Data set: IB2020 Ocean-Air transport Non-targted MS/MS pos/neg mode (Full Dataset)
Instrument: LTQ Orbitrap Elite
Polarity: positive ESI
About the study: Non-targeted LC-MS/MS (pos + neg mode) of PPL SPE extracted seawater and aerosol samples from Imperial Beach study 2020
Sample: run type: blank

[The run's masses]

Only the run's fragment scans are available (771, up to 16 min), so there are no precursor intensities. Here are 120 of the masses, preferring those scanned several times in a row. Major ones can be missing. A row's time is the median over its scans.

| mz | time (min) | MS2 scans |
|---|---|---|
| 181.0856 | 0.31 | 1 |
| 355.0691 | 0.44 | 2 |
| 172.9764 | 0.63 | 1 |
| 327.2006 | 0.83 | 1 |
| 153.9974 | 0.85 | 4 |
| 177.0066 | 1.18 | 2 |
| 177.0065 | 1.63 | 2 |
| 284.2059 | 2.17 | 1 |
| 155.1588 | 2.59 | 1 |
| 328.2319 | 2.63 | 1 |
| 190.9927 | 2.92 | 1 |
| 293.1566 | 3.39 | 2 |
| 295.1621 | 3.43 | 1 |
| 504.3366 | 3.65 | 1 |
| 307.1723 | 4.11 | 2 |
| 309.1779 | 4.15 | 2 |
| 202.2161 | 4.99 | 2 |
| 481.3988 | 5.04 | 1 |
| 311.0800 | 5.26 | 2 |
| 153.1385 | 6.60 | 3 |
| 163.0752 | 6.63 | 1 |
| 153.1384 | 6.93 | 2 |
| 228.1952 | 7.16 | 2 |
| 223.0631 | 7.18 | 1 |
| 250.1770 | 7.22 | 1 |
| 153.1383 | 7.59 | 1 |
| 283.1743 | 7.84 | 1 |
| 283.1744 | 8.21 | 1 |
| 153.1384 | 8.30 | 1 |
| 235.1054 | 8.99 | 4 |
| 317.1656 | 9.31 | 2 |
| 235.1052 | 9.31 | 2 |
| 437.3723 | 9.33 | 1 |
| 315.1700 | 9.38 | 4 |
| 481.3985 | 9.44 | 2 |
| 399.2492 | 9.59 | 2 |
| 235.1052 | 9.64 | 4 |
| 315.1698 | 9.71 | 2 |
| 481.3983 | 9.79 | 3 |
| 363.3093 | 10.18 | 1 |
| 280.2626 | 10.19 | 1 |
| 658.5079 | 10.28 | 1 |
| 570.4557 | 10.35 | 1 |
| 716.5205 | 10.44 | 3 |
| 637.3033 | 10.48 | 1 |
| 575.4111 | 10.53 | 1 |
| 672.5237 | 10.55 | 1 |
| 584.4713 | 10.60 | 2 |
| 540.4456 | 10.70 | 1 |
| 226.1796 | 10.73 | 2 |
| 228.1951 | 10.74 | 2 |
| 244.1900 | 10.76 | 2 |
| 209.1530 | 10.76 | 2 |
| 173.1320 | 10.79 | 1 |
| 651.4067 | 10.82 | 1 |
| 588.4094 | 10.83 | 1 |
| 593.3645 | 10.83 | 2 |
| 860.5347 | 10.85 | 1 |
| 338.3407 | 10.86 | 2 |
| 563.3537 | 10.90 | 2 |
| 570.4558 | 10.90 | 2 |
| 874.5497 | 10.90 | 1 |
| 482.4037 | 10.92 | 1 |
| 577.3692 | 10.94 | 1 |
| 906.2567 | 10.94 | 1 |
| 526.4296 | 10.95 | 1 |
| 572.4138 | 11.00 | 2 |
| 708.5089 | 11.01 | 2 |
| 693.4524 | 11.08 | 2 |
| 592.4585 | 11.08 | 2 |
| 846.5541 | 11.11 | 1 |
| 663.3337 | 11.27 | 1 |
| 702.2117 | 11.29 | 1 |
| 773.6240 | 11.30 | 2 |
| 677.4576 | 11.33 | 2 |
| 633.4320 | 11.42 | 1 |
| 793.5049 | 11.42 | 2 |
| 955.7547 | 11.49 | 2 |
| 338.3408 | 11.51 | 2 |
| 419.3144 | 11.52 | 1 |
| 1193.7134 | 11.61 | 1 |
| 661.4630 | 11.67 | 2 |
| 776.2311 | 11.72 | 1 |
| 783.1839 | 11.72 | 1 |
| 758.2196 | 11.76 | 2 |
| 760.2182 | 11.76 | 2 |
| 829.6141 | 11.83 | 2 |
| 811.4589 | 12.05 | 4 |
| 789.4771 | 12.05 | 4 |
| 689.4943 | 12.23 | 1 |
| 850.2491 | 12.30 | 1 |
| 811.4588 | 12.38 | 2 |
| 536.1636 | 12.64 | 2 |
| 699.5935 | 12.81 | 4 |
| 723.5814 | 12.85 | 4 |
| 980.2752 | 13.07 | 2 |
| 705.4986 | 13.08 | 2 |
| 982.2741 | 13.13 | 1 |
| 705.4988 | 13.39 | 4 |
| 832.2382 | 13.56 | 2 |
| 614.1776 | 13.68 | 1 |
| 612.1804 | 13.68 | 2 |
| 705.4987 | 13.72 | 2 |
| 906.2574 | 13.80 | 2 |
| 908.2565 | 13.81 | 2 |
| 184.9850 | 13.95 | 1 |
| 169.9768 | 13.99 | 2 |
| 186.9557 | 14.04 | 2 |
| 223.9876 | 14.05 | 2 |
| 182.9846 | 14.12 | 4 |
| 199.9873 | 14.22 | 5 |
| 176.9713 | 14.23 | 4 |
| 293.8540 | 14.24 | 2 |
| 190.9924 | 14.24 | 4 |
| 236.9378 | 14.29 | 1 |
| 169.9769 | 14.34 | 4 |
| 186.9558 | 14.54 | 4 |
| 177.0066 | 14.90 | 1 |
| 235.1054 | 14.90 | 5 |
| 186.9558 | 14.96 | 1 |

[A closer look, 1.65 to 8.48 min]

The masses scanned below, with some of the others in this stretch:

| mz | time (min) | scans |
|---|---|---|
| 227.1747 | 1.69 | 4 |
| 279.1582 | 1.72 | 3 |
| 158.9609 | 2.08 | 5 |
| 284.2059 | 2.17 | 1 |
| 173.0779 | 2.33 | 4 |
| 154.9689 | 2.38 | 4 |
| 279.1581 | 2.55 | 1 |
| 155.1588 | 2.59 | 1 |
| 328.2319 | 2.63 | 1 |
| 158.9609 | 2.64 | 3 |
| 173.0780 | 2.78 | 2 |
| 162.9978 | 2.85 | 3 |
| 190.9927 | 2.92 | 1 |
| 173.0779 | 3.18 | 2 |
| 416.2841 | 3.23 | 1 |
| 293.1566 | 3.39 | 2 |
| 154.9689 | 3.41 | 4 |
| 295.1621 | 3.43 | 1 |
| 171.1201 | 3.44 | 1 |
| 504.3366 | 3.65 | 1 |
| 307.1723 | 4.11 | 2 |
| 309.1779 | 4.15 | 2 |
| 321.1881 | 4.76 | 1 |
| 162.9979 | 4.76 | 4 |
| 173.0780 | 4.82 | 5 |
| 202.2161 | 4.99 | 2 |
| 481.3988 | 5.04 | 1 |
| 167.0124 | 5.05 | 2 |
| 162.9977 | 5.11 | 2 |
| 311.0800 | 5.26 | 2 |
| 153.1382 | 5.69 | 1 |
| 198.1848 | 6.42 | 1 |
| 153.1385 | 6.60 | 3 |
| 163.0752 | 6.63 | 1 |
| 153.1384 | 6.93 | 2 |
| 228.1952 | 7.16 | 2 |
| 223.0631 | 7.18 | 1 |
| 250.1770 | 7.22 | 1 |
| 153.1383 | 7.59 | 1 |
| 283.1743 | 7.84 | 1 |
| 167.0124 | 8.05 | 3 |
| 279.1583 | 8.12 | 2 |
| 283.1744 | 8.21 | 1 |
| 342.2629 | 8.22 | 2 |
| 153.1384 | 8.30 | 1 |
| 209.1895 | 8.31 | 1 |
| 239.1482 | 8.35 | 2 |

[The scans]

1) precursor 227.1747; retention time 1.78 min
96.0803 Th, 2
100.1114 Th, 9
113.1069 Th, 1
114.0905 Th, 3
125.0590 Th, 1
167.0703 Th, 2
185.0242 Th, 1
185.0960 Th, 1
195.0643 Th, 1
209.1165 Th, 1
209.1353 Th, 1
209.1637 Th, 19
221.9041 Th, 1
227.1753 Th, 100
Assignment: Likely formula C12H22N2O2 ([M+H]+, ion C12H23N2O2+).
Possible structures for C12H22N2O2 [M+H]+ (probability): 1,8-diazacyclotetradeca-7,14-diene-7,14-diol, OC1=NCCCCCC(O)=NCCCCC1 0.24 | 1,8-diazacyclotetradecane-2,7-dione, O=C1CCCCC(=O)NCCCCCCN1 0.11 | 6-(3,4,5,6-tetrahydro-2H-azepin-7-ylamino)hexanoic acid, O=C(O)CCCCCNC1=NCCCCC1 0.06 | something else 0.59
Peak assignments: 96.0803 = C6H10N+ (C6H13NO2 lost) | 100.1114 = C6H14N+ (C6H9NO2 lost) | 113.1069 = C6H13N2+ (C6H10O2 lost) | 114.0905 = C6H12NO+ (C6H11NO lost) | 125.0590 = C7H9O2+ (C5H14N2 lost) | 209.1637 = C12H21N2O+ (H2O lost) | 227.1753 = C12H23N2O2+ (precursor)

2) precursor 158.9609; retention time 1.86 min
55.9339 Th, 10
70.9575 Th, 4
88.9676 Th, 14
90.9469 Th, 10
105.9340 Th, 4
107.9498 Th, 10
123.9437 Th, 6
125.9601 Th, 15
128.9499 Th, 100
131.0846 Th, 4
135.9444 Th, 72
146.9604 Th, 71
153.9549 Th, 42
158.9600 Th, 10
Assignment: Reads as inorganic or metal-containing ion.

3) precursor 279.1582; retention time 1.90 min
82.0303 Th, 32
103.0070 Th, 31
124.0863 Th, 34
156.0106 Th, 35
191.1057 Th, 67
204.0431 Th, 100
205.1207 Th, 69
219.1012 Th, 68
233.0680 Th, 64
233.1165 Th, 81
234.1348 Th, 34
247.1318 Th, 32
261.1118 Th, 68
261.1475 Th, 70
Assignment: Likely formula C16H22O4 ([M+H]+, ion C16H23O4+).

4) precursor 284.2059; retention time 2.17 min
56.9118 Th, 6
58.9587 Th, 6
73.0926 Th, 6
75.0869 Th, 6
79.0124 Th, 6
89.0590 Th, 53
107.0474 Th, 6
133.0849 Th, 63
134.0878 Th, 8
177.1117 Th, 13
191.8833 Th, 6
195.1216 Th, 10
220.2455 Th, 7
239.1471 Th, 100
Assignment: Likely formula C12H26O6 ([M+NH4]+, ion C12H30NO6+). Class: Organooxygen compounds.
Possible structures for C12H26O6 [M+NH4]+ (probability): 3,6,9,12,15-Pentaoxaheptadecan-1-ol, CCOCCOCCOCCOCCOCCO 0.51 | something else 0.49
Peak assignments: 89.0590 = C4H9O2+ | 107.0474 = C7H7O+ | 133.0849 = C6H13O3+ | 195.1216 = C8H19O5+ (C4H11NO lost) | 239.1471 = C10H23O6+ (C2H7N lost)

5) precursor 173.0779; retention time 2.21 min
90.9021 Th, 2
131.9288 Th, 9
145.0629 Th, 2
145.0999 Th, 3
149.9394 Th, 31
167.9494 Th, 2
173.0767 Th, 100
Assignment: Ion formula probably C6H14NaO4+.

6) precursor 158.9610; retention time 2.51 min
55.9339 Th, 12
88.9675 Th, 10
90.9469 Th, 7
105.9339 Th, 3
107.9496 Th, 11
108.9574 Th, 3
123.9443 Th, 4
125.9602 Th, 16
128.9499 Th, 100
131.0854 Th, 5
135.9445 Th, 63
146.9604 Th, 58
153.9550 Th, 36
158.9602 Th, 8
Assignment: Reads as inorganic or metal-containing ion.

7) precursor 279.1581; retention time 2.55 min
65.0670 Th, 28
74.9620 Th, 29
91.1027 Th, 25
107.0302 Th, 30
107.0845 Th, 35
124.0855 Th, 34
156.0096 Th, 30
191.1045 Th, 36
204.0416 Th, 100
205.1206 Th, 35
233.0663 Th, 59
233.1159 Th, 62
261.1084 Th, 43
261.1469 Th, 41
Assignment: Ion formula probably C16H23O4+.

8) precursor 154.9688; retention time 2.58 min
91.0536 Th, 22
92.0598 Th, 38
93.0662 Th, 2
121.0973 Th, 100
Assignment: Reads as inorganic or metal-containing ion. This scan alone may not settle the call.

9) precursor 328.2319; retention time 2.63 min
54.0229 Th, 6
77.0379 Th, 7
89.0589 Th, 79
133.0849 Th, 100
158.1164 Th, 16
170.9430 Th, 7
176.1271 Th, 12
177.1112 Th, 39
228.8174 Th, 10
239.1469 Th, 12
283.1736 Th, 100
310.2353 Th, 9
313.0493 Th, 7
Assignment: [M+NH4]+ of C14H30O7; best candidate, uncertain: CCOCCOCCOCCOCCOCCOCCO. Class: Organooxygen compounds.
Possible structures for C14H30O7 [M+NH4]+ (probability): CCOCCOCCOCCOCCOCCOCCO 0.61 | something else 0.39
Peak assignments: 77.0379 = C6H5+ | 89.0589 = C4H9O2+ | 133.0849 = C6H13O3+ | 158.1164 = C8H16NO2+ | 176.1271 = C8H18NO3+ | 177.1112 = C8H17O4+ | 239.1469 = C10H23O6+ (C4H11NO lost) | 283.1736 = C12H27O7+ (C2H7N lost)

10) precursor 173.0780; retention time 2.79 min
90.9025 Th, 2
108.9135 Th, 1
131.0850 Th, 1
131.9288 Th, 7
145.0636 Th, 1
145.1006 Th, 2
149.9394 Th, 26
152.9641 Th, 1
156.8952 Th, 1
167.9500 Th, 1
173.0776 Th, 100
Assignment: Ion formula probably C6H14NaO4+.

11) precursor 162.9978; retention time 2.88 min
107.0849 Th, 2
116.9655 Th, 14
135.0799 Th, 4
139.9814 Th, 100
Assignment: Reads as inorganic or metal-containing ion.

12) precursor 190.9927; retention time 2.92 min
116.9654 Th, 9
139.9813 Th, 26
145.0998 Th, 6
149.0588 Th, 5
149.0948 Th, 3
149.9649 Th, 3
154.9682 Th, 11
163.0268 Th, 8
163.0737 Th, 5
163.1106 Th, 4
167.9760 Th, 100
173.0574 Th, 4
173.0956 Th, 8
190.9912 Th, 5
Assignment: Reads as inorganic or metal-containing ion.

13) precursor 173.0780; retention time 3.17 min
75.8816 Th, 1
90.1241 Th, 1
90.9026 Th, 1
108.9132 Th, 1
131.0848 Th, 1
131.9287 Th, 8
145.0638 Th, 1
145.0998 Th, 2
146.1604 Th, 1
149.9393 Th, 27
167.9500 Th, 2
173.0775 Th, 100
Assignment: Ion formula probably C6H14NaO4+.

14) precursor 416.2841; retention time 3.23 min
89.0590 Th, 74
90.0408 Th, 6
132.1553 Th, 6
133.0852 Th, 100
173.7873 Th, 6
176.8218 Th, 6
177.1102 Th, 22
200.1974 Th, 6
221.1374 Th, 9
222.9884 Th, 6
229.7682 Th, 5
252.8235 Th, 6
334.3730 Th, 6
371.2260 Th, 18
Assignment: Likely formula C18H38O9 ([M+NH4]+, ion C18H42NO9+).
Possible structures for C18H38O9 [M+NH4]+ (probability): 3,6,9,12,15,18,21,24-octaoxahexacosan-1-ol, CCOCCOCCOCCOCCOCCOCCOCCOCCO 0.41 | something else 0.59
Peak assignments: 89.0590 = C4H9O2+ | 133.0852 = C6H13O3+ | 177.1102 = C8H17O4+ | 221.1374 = C10H21O5+ | 371.2260 = C16H35O9+ (C2H7N lost)

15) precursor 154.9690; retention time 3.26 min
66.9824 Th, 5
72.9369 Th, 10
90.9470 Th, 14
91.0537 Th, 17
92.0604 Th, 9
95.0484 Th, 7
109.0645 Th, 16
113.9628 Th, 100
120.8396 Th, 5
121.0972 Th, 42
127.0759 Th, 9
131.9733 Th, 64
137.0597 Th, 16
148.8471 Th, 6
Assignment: Reads as inorganic or metal-containing ion.

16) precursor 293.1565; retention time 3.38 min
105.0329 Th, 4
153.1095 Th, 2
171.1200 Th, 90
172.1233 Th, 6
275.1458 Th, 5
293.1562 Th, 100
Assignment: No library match. Tentative formulas, best first: C17H25O2S+, score 0.86. Under C17H25O2S+: fragment formulas: 275.1458 C17H23OS+, 171.1200 C10H19S+, 105.0329 C7H5O+.

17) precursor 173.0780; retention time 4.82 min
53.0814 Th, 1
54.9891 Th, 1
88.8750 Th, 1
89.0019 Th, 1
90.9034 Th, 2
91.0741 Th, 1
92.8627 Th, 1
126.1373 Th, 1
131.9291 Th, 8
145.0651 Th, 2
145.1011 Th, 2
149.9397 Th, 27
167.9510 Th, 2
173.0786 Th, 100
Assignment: Ion formula probably C6H14NaO4+.

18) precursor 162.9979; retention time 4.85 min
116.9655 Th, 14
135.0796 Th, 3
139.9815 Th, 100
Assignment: Reads as inorganic or metal-containing ion.

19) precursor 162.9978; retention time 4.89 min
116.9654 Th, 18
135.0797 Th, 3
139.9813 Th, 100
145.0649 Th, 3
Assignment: Reads as inorganic or metal-containing ion.

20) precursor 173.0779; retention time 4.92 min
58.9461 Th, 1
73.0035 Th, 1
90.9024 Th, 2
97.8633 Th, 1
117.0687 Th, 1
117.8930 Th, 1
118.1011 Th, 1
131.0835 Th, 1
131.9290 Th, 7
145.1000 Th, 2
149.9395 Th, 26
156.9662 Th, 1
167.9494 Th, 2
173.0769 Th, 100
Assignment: Ion formula probably C6H14NaO4+.

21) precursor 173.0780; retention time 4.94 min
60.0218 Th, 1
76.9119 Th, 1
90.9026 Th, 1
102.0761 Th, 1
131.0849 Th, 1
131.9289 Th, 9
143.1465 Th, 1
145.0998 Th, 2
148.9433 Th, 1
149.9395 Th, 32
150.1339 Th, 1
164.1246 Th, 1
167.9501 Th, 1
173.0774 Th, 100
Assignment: Ion formula probably C6H14NaO4+.

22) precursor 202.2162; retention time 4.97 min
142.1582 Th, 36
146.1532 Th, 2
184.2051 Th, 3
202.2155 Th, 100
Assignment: Likely formula C12H27NO ([M+H]+, ion C12H28NO+).
Peak assignments: 142.1582 = C9H20N+ (C3H8O lost) | 146.1532 = C8H20NO+ (C4H8 lost) | 184.2051 = C12H26N+ (H2O lost) | 202.2155 = C12H28NO+ (precursor)

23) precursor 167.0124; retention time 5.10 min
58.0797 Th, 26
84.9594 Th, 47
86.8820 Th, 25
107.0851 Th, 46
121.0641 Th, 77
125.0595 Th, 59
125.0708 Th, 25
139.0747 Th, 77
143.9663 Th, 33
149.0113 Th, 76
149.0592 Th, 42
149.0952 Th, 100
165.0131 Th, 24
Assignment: Reads as inorganic or metal-containing ion. This scan alone may not settle the call.

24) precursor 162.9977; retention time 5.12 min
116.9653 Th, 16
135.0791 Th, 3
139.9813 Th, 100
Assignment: Reads as inorganic or metal-containing ion.

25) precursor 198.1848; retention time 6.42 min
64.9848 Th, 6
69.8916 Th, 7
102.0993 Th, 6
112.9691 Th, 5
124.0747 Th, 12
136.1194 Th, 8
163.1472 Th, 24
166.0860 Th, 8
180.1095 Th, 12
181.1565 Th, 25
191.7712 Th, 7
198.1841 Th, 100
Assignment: Ion formula C12H24NO+; adduct and structure open.

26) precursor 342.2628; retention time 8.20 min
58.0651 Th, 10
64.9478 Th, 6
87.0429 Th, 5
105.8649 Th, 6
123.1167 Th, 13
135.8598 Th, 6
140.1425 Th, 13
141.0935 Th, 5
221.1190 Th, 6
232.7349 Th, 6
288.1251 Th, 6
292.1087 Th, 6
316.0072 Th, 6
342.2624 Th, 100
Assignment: Ion formula probably C19H36NO4+.

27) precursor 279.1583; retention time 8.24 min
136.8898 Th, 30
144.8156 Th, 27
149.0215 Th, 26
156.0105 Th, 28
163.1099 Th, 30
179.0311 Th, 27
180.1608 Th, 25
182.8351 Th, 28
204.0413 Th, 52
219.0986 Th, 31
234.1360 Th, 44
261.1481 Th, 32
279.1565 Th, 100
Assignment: Likely formula C16H22O4 ([M+H]+, ion C16H23O4+).

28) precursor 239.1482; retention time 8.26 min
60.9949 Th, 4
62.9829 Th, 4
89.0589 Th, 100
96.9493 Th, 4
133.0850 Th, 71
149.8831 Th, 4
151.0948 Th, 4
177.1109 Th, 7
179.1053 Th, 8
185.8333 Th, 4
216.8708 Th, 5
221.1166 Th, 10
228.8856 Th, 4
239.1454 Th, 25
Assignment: [M+H]+ of C10H22O6; best candidate, uncertain: pentaethylene glycol, OCCOCCOCCOCCOCCO. Class: Organooxygen compounds.
Possible structures for C10H22O6 [M+H]+ (probability): pentaethylene glycol, OCCOCCOCCOCCOCCO 0.60 | something else 0.40
Peak assignments: 89.0589 = C4H9O2+ (C6H14O4 lost) | 133.0850 = C6H13O3+ (C4H10O3 lost) | 151.0948 = C6H15O4+ (C4H8O2 lost) | 177.1109 = C8H17O4+ (C2H6O2 lost) | 239.1454 = C10H23O6+ (precursor)

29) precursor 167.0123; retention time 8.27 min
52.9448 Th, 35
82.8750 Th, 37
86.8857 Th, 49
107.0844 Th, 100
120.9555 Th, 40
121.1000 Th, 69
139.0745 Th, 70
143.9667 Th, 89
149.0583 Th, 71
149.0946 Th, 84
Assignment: Reads as inorganic or metal-containing ion. This scan alone may not settle the call.

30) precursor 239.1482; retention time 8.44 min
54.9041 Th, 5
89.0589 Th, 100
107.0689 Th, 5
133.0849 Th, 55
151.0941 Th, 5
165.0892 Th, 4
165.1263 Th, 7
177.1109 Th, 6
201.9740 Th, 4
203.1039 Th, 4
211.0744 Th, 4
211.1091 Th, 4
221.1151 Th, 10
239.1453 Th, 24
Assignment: [M+H]+ of C10H22O6; best candidate, uncertain: pentaethylene glycol, OCCOCCOCCOCCOCCO. Class: Organooxygen compounds.
Possible structures for C10H22O6 [M+H]+ (probability): pentaethylene glycol, OCCOCCOCCOCCOCCO 0.60 | something else 0.40
Peak assignments: 89.0589 = C4H9O2+ (C6H14O4 lost) | 107.0689 = C4H11O3+ (C6H12O3 lost) | 133.0849 = C6H13O3+ (C4H10O3 lost) | 177.1109 = C8H17O4+ (C2H6O2 lost) | 239.1453 = C10H23O6+ (precursor)

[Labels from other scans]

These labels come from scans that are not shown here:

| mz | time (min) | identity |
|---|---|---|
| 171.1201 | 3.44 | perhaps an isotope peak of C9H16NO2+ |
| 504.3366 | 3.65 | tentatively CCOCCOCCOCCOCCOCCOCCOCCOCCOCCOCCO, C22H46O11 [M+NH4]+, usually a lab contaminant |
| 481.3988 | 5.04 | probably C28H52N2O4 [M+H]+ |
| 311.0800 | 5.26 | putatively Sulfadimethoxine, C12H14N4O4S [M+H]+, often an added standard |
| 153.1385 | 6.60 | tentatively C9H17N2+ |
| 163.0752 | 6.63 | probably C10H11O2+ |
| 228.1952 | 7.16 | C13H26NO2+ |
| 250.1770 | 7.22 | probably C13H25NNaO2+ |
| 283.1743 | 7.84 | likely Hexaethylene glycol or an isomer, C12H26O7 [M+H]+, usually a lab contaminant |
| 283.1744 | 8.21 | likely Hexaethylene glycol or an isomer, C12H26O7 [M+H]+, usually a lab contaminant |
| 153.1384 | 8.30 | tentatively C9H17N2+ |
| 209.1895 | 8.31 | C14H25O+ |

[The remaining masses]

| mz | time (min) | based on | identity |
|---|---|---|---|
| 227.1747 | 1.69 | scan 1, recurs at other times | probably C12H22N2O2 [M+H]+ (perhaps background, or a peak's tail) |
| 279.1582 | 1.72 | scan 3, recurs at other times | probably C16H22O4 [M+H]+ (perhaps background, or a peak's tail) |
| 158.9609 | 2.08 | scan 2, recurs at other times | probably an inorganic or metal-containing ion (perhaps background, or a peak's tail) |
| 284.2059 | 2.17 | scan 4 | probably C12H26O6 [M+NH4]+ |
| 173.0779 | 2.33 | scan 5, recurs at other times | tentatively C6H14NaO4+ (perhaps background, or a peak's tail) |
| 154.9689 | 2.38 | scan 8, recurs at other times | probably an inorganic or metal-containing ion (perhaps background, or a peak's tail) |
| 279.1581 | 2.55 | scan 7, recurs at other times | tentatively C16H23O4+ (perhaps background, or a peak's tail) |
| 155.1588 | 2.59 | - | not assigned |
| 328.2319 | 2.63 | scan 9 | tentatively CCOCCOCCOCCOCCOCCOCCO, C14H30O7 [M+NH4]+, usually a lab contaminant |
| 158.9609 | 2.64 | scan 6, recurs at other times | probably an inorganic or metal-containing ion (perhaps background, or a peak's tail) |
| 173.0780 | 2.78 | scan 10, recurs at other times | tentatively C6H14NaO4+ (perhaps background, or a peak's tail) |
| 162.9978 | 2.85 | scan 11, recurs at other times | probably an inorganic or metal-containing ion (perhaps background, or a peak's tail) |
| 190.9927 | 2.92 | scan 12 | probably an inorganic or metal-containing ion |
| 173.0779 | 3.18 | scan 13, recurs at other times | tentatively C6H14NaO4+ (perhaps background, or a peak's tail) |
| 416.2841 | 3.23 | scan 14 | probably C18H38O9 [M+NH4]+ |
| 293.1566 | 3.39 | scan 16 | not assigned |
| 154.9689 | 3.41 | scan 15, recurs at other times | probably an inorganic or metal-containing ion (perhaps background, or a peak's tail) |
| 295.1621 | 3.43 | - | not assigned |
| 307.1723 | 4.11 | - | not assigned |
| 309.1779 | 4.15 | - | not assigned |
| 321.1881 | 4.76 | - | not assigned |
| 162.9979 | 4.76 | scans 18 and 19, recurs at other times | probably an inorganic or metal-containing ion (perhaps background, or a peak's tail) |
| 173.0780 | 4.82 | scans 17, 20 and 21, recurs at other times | tentatively C6H14NaO4+ (perhaps background, or a peak's tail) |
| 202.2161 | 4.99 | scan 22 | probably C12H27NO [M+H]+ |
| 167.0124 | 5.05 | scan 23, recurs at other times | probably an inorganic or metal-containing ion (perhaps background, or a peak's tail) |
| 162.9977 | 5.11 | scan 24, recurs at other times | probably an inorganic or metal-containing ion (perhaps background, or a peak's tail) |
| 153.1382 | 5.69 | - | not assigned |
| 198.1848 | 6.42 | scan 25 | probably C12H24NO+ |
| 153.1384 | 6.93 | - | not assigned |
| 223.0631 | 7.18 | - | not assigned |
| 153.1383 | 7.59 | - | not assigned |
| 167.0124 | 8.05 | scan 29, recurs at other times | probably an inorganic or metal-containing ion (perhaps background, or a peak's tail) |
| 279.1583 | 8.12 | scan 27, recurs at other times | probably C16H22O4 [M+H]+ (perhaps background, or a peak's tail) |
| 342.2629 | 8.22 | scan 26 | tentatively C19H36NO4+ |
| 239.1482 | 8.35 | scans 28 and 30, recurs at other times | tentatively pentaethylene glycol, C10H22O6 [M+H]+, usually a lab contaminant (perhaps background, or a peak's tail) |